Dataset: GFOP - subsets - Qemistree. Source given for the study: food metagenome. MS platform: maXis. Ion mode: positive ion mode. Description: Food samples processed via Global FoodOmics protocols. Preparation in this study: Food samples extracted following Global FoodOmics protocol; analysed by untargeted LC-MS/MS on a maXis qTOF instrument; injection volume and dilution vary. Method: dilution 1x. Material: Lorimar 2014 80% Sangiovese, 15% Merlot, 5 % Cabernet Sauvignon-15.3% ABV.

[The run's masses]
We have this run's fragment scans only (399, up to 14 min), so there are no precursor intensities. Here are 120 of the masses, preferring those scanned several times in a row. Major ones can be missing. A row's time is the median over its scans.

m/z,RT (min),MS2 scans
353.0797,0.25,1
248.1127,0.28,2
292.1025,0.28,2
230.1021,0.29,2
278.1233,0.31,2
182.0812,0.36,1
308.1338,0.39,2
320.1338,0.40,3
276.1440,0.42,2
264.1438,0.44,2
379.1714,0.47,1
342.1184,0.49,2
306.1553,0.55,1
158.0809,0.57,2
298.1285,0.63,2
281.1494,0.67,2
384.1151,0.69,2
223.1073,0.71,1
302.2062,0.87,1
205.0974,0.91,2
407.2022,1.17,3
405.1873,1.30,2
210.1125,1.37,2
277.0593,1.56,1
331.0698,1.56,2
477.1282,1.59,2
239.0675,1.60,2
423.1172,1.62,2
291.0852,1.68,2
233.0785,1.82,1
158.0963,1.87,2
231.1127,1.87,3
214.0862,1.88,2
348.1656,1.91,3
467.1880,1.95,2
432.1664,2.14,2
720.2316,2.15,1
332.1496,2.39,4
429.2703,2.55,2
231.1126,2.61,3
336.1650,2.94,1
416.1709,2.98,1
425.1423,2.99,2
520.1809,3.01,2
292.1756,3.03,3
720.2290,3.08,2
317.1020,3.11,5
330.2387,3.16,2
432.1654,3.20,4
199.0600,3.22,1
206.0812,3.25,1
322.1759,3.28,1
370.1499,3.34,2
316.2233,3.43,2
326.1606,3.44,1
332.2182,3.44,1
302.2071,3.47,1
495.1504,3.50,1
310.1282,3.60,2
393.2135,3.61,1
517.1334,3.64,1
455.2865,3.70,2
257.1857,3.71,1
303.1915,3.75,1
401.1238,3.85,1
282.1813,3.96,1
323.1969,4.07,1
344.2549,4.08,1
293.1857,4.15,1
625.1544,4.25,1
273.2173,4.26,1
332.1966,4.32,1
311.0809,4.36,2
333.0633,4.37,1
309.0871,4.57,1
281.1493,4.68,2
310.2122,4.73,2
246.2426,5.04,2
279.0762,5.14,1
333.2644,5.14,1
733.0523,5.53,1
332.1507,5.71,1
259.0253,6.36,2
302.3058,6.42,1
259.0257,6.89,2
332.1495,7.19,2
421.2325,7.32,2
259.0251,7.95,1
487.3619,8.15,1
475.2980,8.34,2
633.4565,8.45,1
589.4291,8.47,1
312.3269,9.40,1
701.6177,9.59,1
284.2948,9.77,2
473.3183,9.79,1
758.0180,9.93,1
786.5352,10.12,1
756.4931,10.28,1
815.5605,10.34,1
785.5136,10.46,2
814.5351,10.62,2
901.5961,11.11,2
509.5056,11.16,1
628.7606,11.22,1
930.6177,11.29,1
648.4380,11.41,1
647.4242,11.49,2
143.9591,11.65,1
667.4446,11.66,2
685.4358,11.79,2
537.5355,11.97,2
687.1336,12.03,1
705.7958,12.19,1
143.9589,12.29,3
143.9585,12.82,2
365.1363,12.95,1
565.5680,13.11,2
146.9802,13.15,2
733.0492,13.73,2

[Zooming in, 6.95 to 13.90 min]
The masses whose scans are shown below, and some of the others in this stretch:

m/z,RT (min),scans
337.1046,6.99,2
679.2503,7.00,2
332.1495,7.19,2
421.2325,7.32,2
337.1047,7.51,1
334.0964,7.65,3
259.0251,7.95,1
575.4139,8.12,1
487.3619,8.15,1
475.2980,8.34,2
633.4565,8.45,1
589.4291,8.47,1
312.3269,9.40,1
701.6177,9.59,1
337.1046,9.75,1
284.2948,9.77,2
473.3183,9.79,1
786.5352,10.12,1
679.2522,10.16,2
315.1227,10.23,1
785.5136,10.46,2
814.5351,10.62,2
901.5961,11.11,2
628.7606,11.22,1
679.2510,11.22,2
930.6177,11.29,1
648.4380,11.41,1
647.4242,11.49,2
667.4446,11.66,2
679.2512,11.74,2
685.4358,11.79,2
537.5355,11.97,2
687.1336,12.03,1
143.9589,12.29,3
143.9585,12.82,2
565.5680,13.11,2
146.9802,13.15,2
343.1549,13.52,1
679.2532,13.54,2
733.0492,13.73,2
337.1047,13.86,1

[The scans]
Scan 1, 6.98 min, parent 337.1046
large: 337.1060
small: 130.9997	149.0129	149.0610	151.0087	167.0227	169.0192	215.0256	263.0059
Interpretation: The ion is C18H18NaO5+. This ion alone may not settle the call.

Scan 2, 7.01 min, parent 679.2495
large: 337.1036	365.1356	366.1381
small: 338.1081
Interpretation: Candidate ion formulas, none certain: C38H40NaO10+ 0.24.

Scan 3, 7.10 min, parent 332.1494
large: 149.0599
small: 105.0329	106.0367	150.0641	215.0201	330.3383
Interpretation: [M+NH4]+ of C18H18O5; probably Diethylene glycol dibenzoate, O=C(OCCOCCOC(=O)c1ccccc1)c1ccccc1 or a near isomer. Likely class: Benzene and substituted derivatives.
Peak formulas, by exact mass: 105.0329: C7H5O+; 149.0599: C9H9O2+
Ranked candidates for C18H18O5 [M+NH4]+: Diethylene glycol dibenzoate, O=C(OCCOCCOC(=O)c1ccccc1)c1ccccc1 (0.49); something else (0.51)

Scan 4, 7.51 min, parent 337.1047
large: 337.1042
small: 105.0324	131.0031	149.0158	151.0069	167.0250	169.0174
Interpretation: The ion is C18H18NaO5+. This ion alone may not settle the call.

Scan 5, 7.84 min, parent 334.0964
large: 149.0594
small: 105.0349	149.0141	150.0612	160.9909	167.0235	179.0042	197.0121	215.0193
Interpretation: No confident match or formula.

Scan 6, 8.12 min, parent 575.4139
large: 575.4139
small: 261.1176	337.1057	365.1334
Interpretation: The ion is C29H60NaO9+. This ion alone may not settle the call.

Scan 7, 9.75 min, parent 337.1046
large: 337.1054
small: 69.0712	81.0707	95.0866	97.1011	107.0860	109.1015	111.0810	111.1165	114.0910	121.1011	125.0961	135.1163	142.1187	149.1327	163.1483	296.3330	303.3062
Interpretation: Ion formula probably C18H18NaO5+. The call may need more than this one scan.

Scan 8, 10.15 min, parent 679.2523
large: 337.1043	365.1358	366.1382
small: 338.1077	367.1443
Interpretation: Candidate ion formulas, none certain: C26H44N2NaO17+ 0.10.

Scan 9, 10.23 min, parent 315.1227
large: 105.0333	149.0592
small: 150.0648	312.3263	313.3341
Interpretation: [M+H]+ of C18H18O5; probably Diethylene glycol dibenzoate, O=C(OCCOCCOC(=O)c1ccccc1)c1ccccc1 or a near isomer.
Peak formulas, by exact mass: 105.0333: C7H5O+; 149.0592: C9H9O2+
Ranked candidates for C18H18O5 [M+H]+: Diethylene glycol dibenzoate, O=C(OCCOCCOC(=O)c1ccccc1)c1ccccc1 (0.42); something else (0.58)

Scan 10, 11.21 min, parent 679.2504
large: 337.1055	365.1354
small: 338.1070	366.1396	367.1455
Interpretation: Candidate ion formulas, none certain: C38H40NaO10+ 0.39.

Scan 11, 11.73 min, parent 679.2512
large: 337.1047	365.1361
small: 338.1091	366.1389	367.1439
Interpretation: Candidate ion formulas, none certain: C38H40NaO10+ 0.37.

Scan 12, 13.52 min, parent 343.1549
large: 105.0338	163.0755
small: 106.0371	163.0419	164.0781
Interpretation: [M+H]+ of C20H22O5; probably Di(propylene glycol) dibenzoate, CC(COCC(C)OC(=O)c1ccccc1)OC(=O)c1ccccc1 or a near isomer.
Peak formulas, by exact mass: 105.0338: C7H5O+; 163.0755: C10H11O2+
Ranked candidates for C20H22O5 [M+H]+: Di(propylene glycol) dibenzoate, CC(COCC(C)OC(=O)c1ccccc1)OC(=O)c1ccccc1 (0.30); 2-(2-benzoyloxypropoxy)propyl benzoate, CC(COC(=O)c1ccccc1)OCC(C)OC(=O)c1ccccc1 (0.11); 3-(3-benzoyloxypropoxy)propyl benzoate, O=C(OCCCOCCCOC(=O)c1ccccc1)c1ccccc1 (0.10); 2-(1-benzoyloxypropan-2-yloxy)propyl benzoate, CC(COC(=O)c1ccccc1)OC(C)COC(=O)c1ccccc1 (0.09); something else (0.40)

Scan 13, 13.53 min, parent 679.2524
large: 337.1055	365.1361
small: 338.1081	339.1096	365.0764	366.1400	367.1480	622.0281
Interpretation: Candidate ion formulas, none certain: C26H44N2NaO17+ 0.10.

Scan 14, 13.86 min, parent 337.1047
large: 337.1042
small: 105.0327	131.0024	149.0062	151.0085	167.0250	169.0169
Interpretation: The ion is C18H18NaO5+. This ion alone may not settle the call.

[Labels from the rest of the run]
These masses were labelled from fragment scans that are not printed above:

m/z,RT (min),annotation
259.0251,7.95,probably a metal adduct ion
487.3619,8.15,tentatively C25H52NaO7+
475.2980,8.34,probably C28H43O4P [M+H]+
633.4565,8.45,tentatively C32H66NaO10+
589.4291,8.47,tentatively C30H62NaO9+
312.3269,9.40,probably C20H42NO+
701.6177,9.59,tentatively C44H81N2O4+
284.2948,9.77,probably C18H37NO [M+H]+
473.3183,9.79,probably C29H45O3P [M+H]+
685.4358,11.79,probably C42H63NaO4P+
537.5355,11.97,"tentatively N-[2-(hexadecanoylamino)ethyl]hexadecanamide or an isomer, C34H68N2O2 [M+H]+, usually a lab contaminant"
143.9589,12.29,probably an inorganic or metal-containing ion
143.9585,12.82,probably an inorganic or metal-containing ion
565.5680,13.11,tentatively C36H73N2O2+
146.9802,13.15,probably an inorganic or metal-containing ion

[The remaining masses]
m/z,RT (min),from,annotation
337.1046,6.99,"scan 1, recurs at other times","probably C18H18NaO5+ (perhaps background, or a peak's tail)"
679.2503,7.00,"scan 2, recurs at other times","unknown (perhaps background, or a peak's tail)"
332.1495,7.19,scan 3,"likely Diethylene glycol dibenzoate or an isomer, C18H18O5 [M+NH4]+, usually a lab contaminant"
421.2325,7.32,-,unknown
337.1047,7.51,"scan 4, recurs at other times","probably C18H18NaO5+ (perhaps background, or a peak's tail)"
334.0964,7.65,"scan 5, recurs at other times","unknown (perhaps background, or a peak's tail)"
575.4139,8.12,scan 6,probably C29H60NaO9+
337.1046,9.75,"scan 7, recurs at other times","tentatively C18H18NaO5+ (perhaps background, or a peak's tail)"
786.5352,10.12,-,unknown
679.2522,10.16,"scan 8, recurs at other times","unknown (perhaps background, or a peak's tail)"
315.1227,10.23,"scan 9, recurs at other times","likely Diethylene glycol dibenzoate or an isomer, C18H18O5 [M+H]+, usually a lab contaminant (perhaps background, or a peak's tail)"
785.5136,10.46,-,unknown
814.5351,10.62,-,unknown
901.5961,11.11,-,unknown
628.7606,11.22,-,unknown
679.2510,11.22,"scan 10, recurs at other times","unknown (perhaps background, or a peak's tail)"
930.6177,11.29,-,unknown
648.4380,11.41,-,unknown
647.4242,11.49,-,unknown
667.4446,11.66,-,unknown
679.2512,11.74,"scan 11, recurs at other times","unknown (perhaps background, or a peak's tail)"
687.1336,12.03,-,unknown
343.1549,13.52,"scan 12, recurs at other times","likely Di(propylene glycol) dibenzoate or an isomer, C20H22O5 [M+H]+, usually a lab contaminant (perhaps background, or a peak's tail)"
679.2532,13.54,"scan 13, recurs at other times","unknown (perhaps background, or a peak's tail)"
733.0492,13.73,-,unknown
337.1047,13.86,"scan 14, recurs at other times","probably C18H18NaO5+ (perhaps background, or a peak's tail)"